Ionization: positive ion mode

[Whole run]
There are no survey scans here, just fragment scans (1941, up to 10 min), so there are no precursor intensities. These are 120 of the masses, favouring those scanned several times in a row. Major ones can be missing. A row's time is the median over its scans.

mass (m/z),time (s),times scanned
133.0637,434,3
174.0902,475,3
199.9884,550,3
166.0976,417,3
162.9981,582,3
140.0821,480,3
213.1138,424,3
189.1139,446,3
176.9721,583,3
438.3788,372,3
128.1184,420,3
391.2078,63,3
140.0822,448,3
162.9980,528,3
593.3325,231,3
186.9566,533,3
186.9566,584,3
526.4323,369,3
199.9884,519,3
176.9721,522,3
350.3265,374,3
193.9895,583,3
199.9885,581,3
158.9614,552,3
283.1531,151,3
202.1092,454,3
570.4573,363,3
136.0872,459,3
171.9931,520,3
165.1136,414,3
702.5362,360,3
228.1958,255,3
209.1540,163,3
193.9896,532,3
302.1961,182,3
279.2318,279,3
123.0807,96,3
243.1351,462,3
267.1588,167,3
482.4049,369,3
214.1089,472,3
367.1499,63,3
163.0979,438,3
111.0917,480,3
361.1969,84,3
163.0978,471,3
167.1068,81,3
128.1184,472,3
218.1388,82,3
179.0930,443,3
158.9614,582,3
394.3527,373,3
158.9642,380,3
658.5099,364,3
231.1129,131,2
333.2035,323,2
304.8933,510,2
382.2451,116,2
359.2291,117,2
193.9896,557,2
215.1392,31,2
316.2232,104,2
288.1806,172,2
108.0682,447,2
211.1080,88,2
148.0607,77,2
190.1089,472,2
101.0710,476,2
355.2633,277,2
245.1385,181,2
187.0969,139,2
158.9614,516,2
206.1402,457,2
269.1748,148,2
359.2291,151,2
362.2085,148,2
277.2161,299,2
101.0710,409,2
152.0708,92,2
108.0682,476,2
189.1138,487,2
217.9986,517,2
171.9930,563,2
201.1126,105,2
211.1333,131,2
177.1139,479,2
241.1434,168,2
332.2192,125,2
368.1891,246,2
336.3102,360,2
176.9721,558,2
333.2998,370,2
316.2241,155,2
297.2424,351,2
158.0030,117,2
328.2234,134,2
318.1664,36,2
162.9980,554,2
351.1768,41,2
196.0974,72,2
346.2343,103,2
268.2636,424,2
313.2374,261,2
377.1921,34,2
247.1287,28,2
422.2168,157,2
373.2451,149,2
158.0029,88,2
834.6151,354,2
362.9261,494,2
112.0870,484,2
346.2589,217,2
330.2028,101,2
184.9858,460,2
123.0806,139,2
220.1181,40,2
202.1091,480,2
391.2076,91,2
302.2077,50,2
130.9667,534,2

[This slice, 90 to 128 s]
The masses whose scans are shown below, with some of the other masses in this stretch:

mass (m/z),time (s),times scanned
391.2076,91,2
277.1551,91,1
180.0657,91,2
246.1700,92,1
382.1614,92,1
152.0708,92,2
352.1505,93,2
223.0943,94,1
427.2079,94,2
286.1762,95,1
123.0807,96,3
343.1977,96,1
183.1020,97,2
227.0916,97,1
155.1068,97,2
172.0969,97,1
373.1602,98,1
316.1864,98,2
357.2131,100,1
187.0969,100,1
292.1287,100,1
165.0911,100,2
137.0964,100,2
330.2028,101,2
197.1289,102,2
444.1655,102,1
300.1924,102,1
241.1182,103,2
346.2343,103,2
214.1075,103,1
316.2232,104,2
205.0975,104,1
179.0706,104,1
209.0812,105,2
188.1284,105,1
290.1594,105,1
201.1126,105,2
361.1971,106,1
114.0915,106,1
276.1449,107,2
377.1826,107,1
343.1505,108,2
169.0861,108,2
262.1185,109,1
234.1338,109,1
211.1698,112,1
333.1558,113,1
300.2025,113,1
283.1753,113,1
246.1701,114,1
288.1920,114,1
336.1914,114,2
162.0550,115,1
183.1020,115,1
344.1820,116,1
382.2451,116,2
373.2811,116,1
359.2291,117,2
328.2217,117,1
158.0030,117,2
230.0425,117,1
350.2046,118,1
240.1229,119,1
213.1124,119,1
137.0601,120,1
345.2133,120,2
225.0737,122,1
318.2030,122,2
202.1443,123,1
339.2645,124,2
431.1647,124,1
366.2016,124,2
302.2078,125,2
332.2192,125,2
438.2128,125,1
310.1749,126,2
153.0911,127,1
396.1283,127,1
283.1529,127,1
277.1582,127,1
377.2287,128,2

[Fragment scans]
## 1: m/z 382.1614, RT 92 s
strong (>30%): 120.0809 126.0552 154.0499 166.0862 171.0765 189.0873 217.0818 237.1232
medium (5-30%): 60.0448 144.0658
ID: C17H24N3O7+; most likely C17H23N3O7 as [M+H]+. No structure assigned. (p = 0.98).
Fragment ions:
60.0448 C2H6NO+
120.0809 C8H10N+
126.0552 C6H8NO2+
144.0658 C6H10NO3+
154.0499 C7H8NO3+
166.0862 C9H12NO2+
171.0765 C7H11N2O3+
189.0873 C7H13N2O4+
217.0818 C8H13N2O5+
237.1232 C12H17N2O3+
Structure candidates for C17H23N3O7 [M+H]+, most likely first:
48% Ser-Glu-Phe, NC(CO)C(=O)NC(CCC(=O)O)C(=O)NC(Cc1ccccc1)C(=O)O
52% other

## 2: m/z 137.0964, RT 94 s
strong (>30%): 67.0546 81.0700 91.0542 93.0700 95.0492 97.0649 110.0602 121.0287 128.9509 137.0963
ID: The ion is C9H13O+. (p = 1.00).
Fragment ions:
67.0546 C5H7+
81.0700 C6H9+
91.0542 C7H7+
93.0700 C7H9+
95.0492 C6H7O+
97.0649 C6H9O+
137.0963 C9H13O+ (precursor)

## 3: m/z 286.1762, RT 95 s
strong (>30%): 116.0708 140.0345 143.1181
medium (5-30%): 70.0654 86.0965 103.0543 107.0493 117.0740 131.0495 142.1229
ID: C13H24N3O4+; most likely C13H23N3O4 as [M+H]+. No structure assigned. (p = 0.92). Likely class: Carboxylic acids and derivatives.
Fragment ions:
70.0654 C4H8N+
86.0965 C5H12N+
103.0543 C8H7+
107.0493 C7H7O+
116.0708 C5H10NO2+
131.0495 C9H7O+
140.0345 C6H6NO3+
142.1229 C8H16NO+
143.1181 C7H15N2O+
Structure candidates for C13H23N3O4 [M+H]+, most likely first:
51% Ala-Val-Pro, CC(N)C(=O)NC(C(=O)N1CCCC1C(=O)O)C(C)C
4% Val-Ala-Pro, CC(NC(=O)C(N)C(C)C)C(=O)N1CCCC1C(=O)O
4% CC(C)CC(N)C(=O)NCC(=O)N1CCCC1C(=O)O
41% other

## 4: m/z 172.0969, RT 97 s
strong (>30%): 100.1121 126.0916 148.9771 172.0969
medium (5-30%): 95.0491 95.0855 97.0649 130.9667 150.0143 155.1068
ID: The ion is C8H14NO3+. (p = 0.98).
Fragment ions:
95.0491 C6H7O+
95.0855 C7H11+
97.0649 C6H9O+
100.1121 C6H14N+
126.0916 C7H12NO+
172.0969 C8H14NO3+ (precursor)

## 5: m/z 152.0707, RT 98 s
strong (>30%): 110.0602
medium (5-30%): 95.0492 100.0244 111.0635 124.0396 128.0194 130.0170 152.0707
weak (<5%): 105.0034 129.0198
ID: The ion is C8H10NO2+. (p = 1.00). Likely class: Phenols. Possibly formed in the source.
Fragment ions:
95.0492 C6H7O+
110.0602 C6H8NO+
124.0396 C6H6NO2+
152.0707 C8H10NO2+ (precursor)

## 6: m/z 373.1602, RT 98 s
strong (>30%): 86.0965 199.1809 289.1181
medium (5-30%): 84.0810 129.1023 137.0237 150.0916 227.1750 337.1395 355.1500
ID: Ion C16H25N2O8+; neutral C16H24N2O8, RDBE 6; structure open.
Fragment ions:
84.0810 C5H10N+
86.0965 C5H12N+
129.1023 C6H13N2O+
137.0237 C7H5O3+
150.0916 C9H12NO+
227.1750 C12H23N2O2+
289.1181 C15H17N2O4+
337.1395 C16H21N2O6+
355.1500 C16H23N2O7+

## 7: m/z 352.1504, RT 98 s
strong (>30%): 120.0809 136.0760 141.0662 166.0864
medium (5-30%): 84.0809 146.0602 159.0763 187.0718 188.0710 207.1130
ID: [M+H]+ of C16H21N3O6; probably Glu-Gly-Phe, NC(CCC(=O)O)C(=O)NCC(=O)NC(Cc1ccccc1)C(=O)O or a near isomer. (p = 0.73).
Fragment ions:
84.0809 C5H10N+
120.0809 C8H10N+
136.0760 C8H10NO+
141.0662 C6H9N2O2+
146.0602 C9H8NO+
159.0763 C6H11N2O3+
166.0864 C9H12NO2+
187.0718 C7H11N2O4+
188.0710 C11H10NO2+
207.1130 C11H15N2O2+

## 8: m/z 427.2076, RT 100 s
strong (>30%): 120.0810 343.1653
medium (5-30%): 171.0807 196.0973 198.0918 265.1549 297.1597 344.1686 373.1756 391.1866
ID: C20H31N2O8+; most likely C20H30N2O8 as [M+H]+. No structure assigned. (p = 0.97).
Fragment ions:
120.0810 C8H10N+
171.0807 C12H11O+
196.0973 C10H14NO3+
198.0918 C13H12NO+
265.1549 C14H21N2O3+
297.1597 C18H21N2O2+
343.1653 C19H23N2O4+
373.1756 C20H25N2O5+
391.1866 C20H27N2O6+
Structure candidates for C20H30N2O8 [M+H]+, most likely first:
13% CC(C)C(NC(=O)C(Cc1ccccc1)NCC(=O)C(O)C(O)C(O)CO)C(=O)O (in silico)
87% other

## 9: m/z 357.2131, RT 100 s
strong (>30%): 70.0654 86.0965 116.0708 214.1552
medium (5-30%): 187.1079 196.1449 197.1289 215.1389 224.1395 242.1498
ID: C16H29N4O5+; most likely C16H28N4O5 as [M+H]+. No structure assigned. (p = 0.96). Likely class: Carboxylic acids and derivatives.
Fragment ions:
70.0654 C4H8N+
86.0965 C5H12N+
116.0708 C5H10NO2+
187.1079 C8H15N2O3+
196.1449 C10H18N3O+
197.1289 C10H17N2O2+
214.1552 C10H20N3O2+
215.1389 C10H19N2O3+
224.1395 C11H18N3O2+
242.1498 C11H20N3O3+
Structure candidates for C16H28N4O5 [M+H]+, most likely first:
14% Gln-Ile-Pro, CCC(C)C(NC(=O)C(N)CCC(N)=O)C(=O)N1CCCC1C(=O)O
8% Gln-Leu-Pro, CC(C)CC(NC(=O)C(N)CCC(N)=O)C(=O)N1CCCC1C(=O)O
78% other

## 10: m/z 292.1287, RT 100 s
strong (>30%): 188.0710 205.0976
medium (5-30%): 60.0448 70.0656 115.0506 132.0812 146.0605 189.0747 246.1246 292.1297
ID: [M+H]+ of C14H17N3O4; probably NC(CO)C(=O)NC(Cc1c[nH]c2ccccc12)C(=O)O or a near isomer. (p = 0.71).
Fragment ions:
60.0448 C2H6NO+
70.0656 C4H8N+
115.0506 C4H7N2O2+
132.0812 C9H10N+
146.0605 C9H8NO+
188.0710 C11H10NO2+
205.0976 C11H13N2O2+
246.1246 C13H16N3O2+
292.1297 C14H18N3O4+ (precursor)

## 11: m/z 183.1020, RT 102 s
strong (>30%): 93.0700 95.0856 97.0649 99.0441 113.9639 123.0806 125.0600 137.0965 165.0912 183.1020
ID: The ion is C10H15O3+. (p = 1.00).
Fragment ions:
93.0700 C7H9+
95.0856 C7H11+
97.0649 C6H9O+
99.0441 C5H7O2+
123.0806 C8H11O+
125.0600 C7H9O2+
137.0965 C9H13O+
165.0912 C10H13O2+
183.1020 C10H15O3+ (precursor)

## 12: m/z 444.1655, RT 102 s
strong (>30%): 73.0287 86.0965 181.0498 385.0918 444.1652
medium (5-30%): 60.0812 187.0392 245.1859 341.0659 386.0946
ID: C23H26NO8+; most likely C23H26NO8 as [M]+. No structure assigned. (p = 0.78).
Fragment ions:
60.0812 C3H10N+
73.0287 C3H5O2+
86.0965 C5H12N+
181.0498 C9H9O4+
187.0392 C11H7O3+
341.0659 C18H13O7+
385.0918 C20H17O8+
444.1652 C23H26NO8+ (precursor)
Structure candidates for C23H26NO8 [M]+, most likely first:
6% C[N+](C)(C)CCOC(=O)C1C(C(=O)O)=Cc2cc(O)c(O)cc2C1c1ccc(O)c(O)c1 (in silico)
5% C[N+](C)(C)CCOC(=O)C1C(=Cc2ccc(O)c(O)c2)C(=O)OC1c1ccc(O)c(O)c1 (in silico)
3% C[N+](C)(C)CCOC(=O)C1c2c(C=CC(=O)O)ccc(O)c2OC1c1ccc(O)c(O)c1 (in silico)
86% other

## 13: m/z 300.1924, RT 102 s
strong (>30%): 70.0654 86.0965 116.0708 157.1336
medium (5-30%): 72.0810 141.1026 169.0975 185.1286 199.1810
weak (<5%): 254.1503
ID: C14H26N3O4+; most likely C14H25N3O4 as [M+H]+. No structure assigned. (p = 0.98). Likely class: Carboxylic acids and derivatives.
Fragment ions:
70.0654 C4H8N+
72.0810 C4H10N+
86.0965 C5H12N+
116.0708 C5H10NO2+
141.1026 C7H13N2O+
157.1336 C8H17N2O+
169.0975 C8H13N2O2+
185.1286 C9H17N2O2+
199.1810 C11H23N2O+
254.1503 C12H20N3O3+
Structure candidates for C14H25N3O4 [M+H]+, most likely first:
50% Ala-Ile-Pro, CCC(C)C(NC(=O)C(C)N)C(=O)N1CCCC1C(=O)O
4% Ala-Leu-Pro, CC(C)CC(NC(=O)C(C)N)C(=O)N1CCCC1C(=O)O
3% Leu-Ala-Pro, CC(C)CC(N)C(=O)NC(C)C(=O)N1CCCC1C(=O)O
43% other

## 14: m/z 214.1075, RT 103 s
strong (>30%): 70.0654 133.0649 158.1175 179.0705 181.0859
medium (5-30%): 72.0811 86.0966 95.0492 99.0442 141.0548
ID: The ion is C10H16NO4+. (p = 1.00).
Fragment ions:
95.0492 C6H7O+
99.0442 C5H7O2+
133.0649 C9H9O+
141.0548 C7H9O3+
158.1175 C8H16NO2+
179.0705 C10H11O3+

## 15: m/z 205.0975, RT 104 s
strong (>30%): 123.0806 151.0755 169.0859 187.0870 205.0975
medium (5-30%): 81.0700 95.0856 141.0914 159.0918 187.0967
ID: The ion is C11H13N2O2+. (p = 0.99).
Fragment ions:
81.0700 C6H9+
95.0856 C7H11+
123.0806 C8H11O+
151.0755 C9H11O2+
159.0918 C10H11N2+
187.0870 C11H11N2O+
205.0975 C11H13N2O2+ (precursor)

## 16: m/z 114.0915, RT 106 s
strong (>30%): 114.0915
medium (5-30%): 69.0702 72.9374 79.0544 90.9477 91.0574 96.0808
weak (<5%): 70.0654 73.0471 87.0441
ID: C6H12NO+; most likely C6H11NO as [M+H]+. No structure assigned.

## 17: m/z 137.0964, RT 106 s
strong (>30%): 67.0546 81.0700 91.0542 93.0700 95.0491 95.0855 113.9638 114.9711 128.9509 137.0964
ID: The ion is C9H13O+. (p = 1.00).
Fragment ions:
67.0546 C5H7+
81.0700 C6H9+
91.0542 C7H7+
93.0700 C7H9+
95.0491 C6H7O+
95.0855 C7H11+
137.0964 C9H13O+ (precursor)

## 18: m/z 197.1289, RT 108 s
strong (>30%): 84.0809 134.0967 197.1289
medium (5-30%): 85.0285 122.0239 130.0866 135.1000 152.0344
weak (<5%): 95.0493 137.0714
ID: C10H17N2O2+; most likely C10H16N2O2 as [M+H]+. No structure assigned. (p = 0.91). Likely class: Carboxylic acids and derivatives.
Fragment ions:
84.0809 C5H10N+
85.0285 C4H5O2+
130.0866 C6H12NO2+
134.0967 C9H12N+
197.1289 C10H17N2O2+ (precursor)
Structure candidates for C10H16N2O2 [M+H]+, most likely first:
25% alpha-Amino-1H-pyrrole-1-hexanoic acid, NC(CCCCn1cccc1)C(=O)O
4% Amyclenomycin, NC1C=CC(CCC(N)C(=O)O)C=C1
71% other

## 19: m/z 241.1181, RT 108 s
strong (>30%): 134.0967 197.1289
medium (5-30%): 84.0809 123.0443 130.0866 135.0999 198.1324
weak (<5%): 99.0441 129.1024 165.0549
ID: C11H17N2O4+; most likely C11H16N2O4 as [M+H]+. No structure assigned. (p = 0.89).
Fragment ions:
84.0809 C5H10N+
99.0441 C5H7O2+
123.0443 C7H7O2+
130.0866 C6H12NO2+
134.0967 C9H12N+
197.1289 C10H17N2O2+
Structure candidates for C11H16N2O4 [M+H]+, most likely first:
12% NC(CCCCn1cccc1C(=O)O)C(=O)O (in silico)
88% other

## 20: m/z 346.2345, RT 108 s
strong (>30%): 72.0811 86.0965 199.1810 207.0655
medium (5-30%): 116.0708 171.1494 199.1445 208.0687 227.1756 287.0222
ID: C16H32N3O5+; most likely C16H31N3O5 as [M+H]+. No structure assigned. (p = 0.95). Likely class: Polypeptides.
Fragment ions:
72.0811 C4H10N+
86.0965 C5H12N+
116.0708 C5H10NO2+
171.1494 C9H19N2O+
199.1445 C10H19N2O2+
199.1810 C11H23N2O+
227.1756 C12H23N2O2+

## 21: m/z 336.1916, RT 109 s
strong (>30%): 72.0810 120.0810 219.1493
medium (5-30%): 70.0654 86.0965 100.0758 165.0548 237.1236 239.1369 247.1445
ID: C17H26N3O4+; most likely C17H25N3O4 as [M+H]+. No structure assigned. (p = 0.96).
Fragment ions:
70.0654 C4H8N+
72.0810 C4H10N+
86.0965 C5H12N+
100.0758 C5H10NO+
120.0810 C8H10N+
165.0548 C9H9O3+
219.1493 C13H19N2O+
237.1236 C12H17N2O3+
247.1445 C14H19N2O2+
Structure candidates for C17H25N3O4 [M+H]+, most likely first:
45% Phe-Val-Ala, CC(NC(=O)C(NC(=O)C(N)Cc1ccccc1)C(C)C)C(=O)O
8% Phe-Ala-Val, CC(NC(=O)C(N)Cc1ccccc1)C(=O)NC(C(=O)O)C(C)C
47% other

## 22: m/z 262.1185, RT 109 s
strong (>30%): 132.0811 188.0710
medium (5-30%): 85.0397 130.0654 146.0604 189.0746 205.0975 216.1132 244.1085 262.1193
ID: The ion is C13H16N3O3+. (p = 1.00). Likely class: Carboxylic acids and derivatives.
Fragment ions:
85.0397 C3H5N2O+
130.0654 C9H8N+
132.0811 C9H10N+
146.0604 C9H8NO+
188.0710 C11H10NO2+
205.0975 C11H13N2O2+
216.1132 C12H14N3O+
244.1085 C13H14N3O2+
262.1193 C13H16N3O3+ (precursor)

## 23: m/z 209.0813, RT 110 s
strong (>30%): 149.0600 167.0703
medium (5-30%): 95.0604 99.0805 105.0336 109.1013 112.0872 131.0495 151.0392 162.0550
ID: The ion is C11H13O4+. (p = 0.96).
Fragment ions:
105.0336 C7H5O+
109.1013 C8H13+
131.0495 C9H7O+
149.0600 C9H9O2+
151.0392 C8H7O3+
167.0703 C9H11O3+

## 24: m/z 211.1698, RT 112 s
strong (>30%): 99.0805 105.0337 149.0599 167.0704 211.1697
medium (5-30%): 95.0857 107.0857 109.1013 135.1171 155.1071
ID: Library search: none. Formula: undetermined. Precursor loses C4H8 to 155.1071. By mass alone: 155.1071 C9H15O2+, 135.1171 C10H15+, 109.1013 C8H13+, 107.0857 C8H11+, 99.0805 C6H11O+, 95.0857 C7H11+.

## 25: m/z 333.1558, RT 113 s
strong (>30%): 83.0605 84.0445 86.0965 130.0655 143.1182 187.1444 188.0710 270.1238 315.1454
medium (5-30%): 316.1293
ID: [M+H]+ of C16H20N4O4; a weak lead is Glutaminyl-tryptophan, NC(=O)CCC(N)C(=O)NC(Cc1c[nH]c2ccccc12)C(=O)O or something close to it. (p = 0.59). Likely class: Carboxylic acids and derivatives.
Fragment ions:
83.0605 C4H7N2+
84.0445 C4H6NO+
86.0965 C5H12N+
130.0655 C9H8N+
143.1182 C7H15N2O+
188.0710 C11H10NO2+
270.1238 C15H16N3O2+
315.1454 C16H19N4O3+
316.1293 C16H18N3O4+

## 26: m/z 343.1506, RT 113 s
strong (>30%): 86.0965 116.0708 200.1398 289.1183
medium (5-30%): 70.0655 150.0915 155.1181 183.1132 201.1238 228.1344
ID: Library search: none. Formula: undetermined. Precursor loses 3 H2O to 289.1183. By mass alone: 155.1181 C8H15N2O+, 150.0915 C9H12NO+, 116.0708 C5H10NO2+, 86.0965 C5H12N+, 70.0655 C4H8N+.

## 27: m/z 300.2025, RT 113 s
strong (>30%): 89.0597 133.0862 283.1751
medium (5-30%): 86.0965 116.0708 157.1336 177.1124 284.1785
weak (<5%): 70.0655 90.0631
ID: The ion is C12H30NO7+. (p = 1.00). Likely class: Organooxygen compounds.
Fragment ions:
89.0597 C4H9O2+
133.0862 C6H13O3+
283.1751 C12H27O7+

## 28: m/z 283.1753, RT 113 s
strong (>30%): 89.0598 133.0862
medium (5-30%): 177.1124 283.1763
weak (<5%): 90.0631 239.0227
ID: Putatively Hexaethylene glycol (C12H26O7, [M+H]+): OCCOCCOCCOCCOCCOCCO.
Fragment ions:
89.0598 C4H9O2+ (*CCOCCO)
133.0862 C6H13O3+ (*CCOCCOCCO)
177.1124 C8H17O4+ (*CCOCCOCCOCCO)
283.1763 C12H27O7+ (precursor)

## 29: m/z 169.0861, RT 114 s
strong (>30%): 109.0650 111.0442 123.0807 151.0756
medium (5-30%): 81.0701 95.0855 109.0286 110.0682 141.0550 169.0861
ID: The ion is C9H13O3+. (p = 1.00).
Fragment ions:
81.0701 C6H9+
95.0855 C7H11+
109.0286 C6H5O2+
109.0650 C7H9O+
111.0442 C6H7O2+
123.0807 C8H11O+
141.0550 C7H9O3+
151.0756 C9H11O2+
169.0861 C9H13O3+ (precursor)
Structure candidates for C9H12O3 [M+H]+, most likely first:
16% 3-methyl-2-(3-oxobutyl)-2H-furan-5-one, CC(=O)CCC1OC(=O)C=C1C
4% Epoxyoxophorone, CC1(C)CC(=O)C2OC2(C)C1=O
3% 2-(3-oxobutyl)cyclopentane-1,3-dione, CC(=O)CCC1C(=O)CCC1=O
3% CC(=O)CCC1=C(C)COC1=O (in silico)
74% other

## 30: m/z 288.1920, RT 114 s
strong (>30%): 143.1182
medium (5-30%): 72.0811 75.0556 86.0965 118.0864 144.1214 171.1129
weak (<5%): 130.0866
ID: C13H26N3O4+; most likely C13H25N3O4 as [M+H]+. No structure assigned. (p = 0.97).
Fragment ions:
72.0811 C4H10N+
75.0556 C2H7N2O+
86.0965 C5H12N+
118.0864 C5H12NO2+
143.1182 C7H15N2O+
171.1129 C8H15N2O2+
Structure candidates for C13H25N3O4 [M+H]+, most likely first:
23% Gly-Ile-Val, CCC(C)C(NC(=O)CN)C(=O)NC(C(=O)O)C(C)C
7% Gly-Leu-Val, CC(C)CC(NC(=O)CN)C(=O)NC(C(=O)O)C(C)C
70% other

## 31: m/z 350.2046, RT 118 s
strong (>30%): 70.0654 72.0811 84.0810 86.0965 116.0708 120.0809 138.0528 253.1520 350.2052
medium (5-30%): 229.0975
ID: C16H29N3NaO4+; most likely C16H29N3O4 as [M+Na]+. No structure assigned. (p = 0.87).
Fragment ions:
70.0654 C4H8N+
72.0811 C4H10N+
84.0810 C5H10N+
86.0965 C5H12N+
116.0708 C5H10NO2+
120.0809 C8H10N+
138.0528 C5H9NNaO2+
253.1520 C11H22N2NaO3+
350.2052 C16H29N3NaO4+ (precursor)

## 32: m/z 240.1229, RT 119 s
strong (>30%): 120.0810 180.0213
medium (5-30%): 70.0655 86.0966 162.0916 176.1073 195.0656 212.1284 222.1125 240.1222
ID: Best ion formula, uncertain: C12H18NO4+. (p = 0.83).
Fragment ions:
70.0655 C4H8N+
86.0966 C5H12N+
120.0810 C8H10N+
162.0916 C10H12NO+
176.1073 C11H14NO+
195.0656 C10H11O4+
212.1284 C11H18NO3+
222.1125 C12H16NO3+
240.1222 C12H18NO4+ (precursor)

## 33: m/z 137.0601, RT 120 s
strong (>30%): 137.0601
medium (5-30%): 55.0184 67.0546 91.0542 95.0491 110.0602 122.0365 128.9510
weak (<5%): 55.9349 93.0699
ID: The ion is C8H9O2+. (p = 0.99).
Fragment ions:
55.0184 C3H3O+
67.0546 C5H7+
91.0542 C7H7+
93.0699 C7H9+
95.0491 C6H7O+
122.0365 C7H6O2+•
137.0601 C8H9O2+ (precursor)

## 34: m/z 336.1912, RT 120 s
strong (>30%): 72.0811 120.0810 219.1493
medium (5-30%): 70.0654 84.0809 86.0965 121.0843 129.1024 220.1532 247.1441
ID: C17H26N3O4+; most likely C17H25N3O4 as [M+H]+. No structure assigned. (p = 0.98).
Fragment ions:
70.0654 C4H8N+
72.0811 C4H10N+
84.0809 C5H10N+
86.0965 C5H12N+
120.0810 C8H10N+
129.1024 C6H13N2O+
219.1493 C13H19N2O+
247.1441 C14H19N2O2+
Structure candidates for C17H25N3O4 [M+H]+, most likely first:
45% Phe-Val-Ala, CC(NC(=O)C(NC(=O)C(N)Cc1ccccc1)C(C)C)C(=O)O
8% Phe-Ala-Val, CC(NC(=O)C(N)Cc1ccccc1)C(=O)NC(C(=O)O)C(C)C
47% other

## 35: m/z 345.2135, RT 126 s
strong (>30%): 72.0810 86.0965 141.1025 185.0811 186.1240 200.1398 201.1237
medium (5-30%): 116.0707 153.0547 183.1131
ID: C15H29N4O5+; most likely C15H28N4O5 as [M+H]+. No structure assigned. (p = 0.98).
Fragment ions:
72.0810 C4H10N+
86.0965 C5H12N+
116.0707 C5H10NO2+
141.1025 C7H13N2O+
153.0547 C8H9O3+
183.1131 C9H15N2O2+
185.0811 C9H13O4+
186.1240 C8H16N3O2+
200.1398 C9H18N3O2+
201.1237 C9H17N2O3+

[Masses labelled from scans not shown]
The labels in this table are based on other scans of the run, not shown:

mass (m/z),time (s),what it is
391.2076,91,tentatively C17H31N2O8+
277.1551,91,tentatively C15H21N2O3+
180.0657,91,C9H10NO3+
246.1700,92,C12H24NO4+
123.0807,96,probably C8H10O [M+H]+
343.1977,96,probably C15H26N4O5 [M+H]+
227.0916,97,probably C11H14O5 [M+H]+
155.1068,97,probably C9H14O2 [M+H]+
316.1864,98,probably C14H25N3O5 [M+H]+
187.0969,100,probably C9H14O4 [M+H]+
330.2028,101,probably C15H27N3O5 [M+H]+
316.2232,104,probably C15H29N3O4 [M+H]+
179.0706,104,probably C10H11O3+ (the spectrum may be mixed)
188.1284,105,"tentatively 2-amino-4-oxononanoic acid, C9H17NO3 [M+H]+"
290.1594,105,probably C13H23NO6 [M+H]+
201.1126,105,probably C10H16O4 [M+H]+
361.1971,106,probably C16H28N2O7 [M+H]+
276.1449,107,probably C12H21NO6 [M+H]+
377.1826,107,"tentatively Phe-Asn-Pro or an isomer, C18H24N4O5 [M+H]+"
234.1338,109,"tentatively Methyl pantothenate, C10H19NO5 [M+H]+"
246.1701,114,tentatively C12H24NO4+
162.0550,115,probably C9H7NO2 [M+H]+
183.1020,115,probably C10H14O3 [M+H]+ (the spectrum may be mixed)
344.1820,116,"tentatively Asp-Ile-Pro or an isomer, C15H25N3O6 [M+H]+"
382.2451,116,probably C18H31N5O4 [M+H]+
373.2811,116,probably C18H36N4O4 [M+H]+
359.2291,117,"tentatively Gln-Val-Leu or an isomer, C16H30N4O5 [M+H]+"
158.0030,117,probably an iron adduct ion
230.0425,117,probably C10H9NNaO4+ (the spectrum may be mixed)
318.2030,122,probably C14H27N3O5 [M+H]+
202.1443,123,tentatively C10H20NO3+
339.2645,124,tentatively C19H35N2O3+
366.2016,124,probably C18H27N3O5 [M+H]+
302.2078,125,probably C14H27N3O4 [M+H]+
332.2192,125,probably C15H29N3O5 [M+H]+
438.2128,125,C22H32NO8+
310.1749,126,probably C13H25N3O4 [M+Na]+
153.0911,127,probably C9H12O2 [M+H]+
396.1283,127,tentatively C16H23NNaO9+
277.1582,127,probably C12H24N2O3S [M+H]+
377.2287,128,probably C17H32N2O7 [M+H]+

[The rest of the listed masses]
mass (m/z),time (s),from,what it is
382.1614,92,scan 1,probably C17H23N3O7 [M+H]+
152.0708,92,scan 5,C8H10NO2+
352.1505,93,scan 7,"likely Glu-Gly-Phe or an isomer, C16H21N3O6 [M+H]+"
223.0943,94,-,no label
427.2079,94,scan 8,probably C20H30N2O8 [M+H]+
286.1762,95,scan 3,probably C13H23N3O4 [M+H]+
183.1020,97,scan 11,C10H15O3+
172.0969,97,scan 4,C8H14NO3+
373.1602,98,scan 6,C16H25N2O8+
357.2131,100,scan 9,probably C16H28N4O5 [M+H]+
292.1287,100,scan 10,"likely NC(CO)C(=O)NC(Cc1c[nH]c2ccccc12)C(=O)O or an isomer, C14H17N3O4 [M+H]+"
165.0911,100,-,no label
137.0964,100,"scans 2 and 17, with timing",probably [M+H-H2O]+ of the molecule that gives 155.1068 (C9H14O2)
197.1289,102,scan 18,probably C10H16N2O2 [M+H]+
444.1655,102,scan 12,probably C23H26NO8 [M]+
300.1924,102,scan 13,probably C14H25N3O4 [M+H]+
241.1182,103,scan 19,probably C11H16N2O4 [M+H]+
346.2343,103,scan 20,probably C16H31N3O5 [M+H]+
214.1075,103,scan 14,C10H16NO4+
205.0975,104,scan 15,C11H13N2O2+
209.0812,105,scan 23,C11H13O4+
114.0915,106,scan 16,probably C6H11NO [M+H]+
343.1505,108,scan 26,no label
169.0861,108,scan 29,C9H13O3+
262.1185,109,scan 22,C13H16N3O3+
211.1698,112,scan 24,no label
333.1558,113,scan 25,"tentatively Glutaminyl-tryptophan or an isomer, C16H20N4O4 [M+H]+"
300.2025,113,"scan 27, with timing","probably [M+NH4]+ of the molecule that gives 283.1753 (putatively Hexaethylene glycol), usually a lab contaminant"
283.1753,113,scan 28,"putatively Hexaethylene glycol, C12H26O7 [M+H]+, usually a lab contaminant"
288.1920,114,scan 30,probably C13H25N3O4 [M+H]+
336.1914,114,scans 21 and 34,probably C17H25N3O4 [M+H]+
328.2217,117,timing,probably [M+H]+ of the molecule that gives 350.2046 (C16H29N3O4)
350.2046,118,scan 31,probably C16H29N3O4 [M+Na]+
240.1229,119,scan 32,tentatively C12H18NO4+
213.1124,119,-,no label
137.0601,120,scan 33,C8H9O2+
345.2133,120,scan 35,probably C15H28N4O5 [M+H]+
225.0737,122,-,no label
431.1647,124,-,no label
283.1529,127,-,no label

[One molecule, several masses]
- At 97 s, 2 masses probably come from one molecule, C9H14O2: 155.1068 [M+H]+ and 137.0964 [M+H-H2O]+.
- At 113 s, 2 masses probably come from one molecule, putatively Hexaethylene glycol (C12H26O7), usually a lab contaminant: 283.1753 [M+H]+ and 300.2025 [M+NH4]+.
- At 118 s, 2 masses probably come from one molecule, C16H29N3O4: 350.2046 [M+Na]+ and 328.2217 [M+H]+.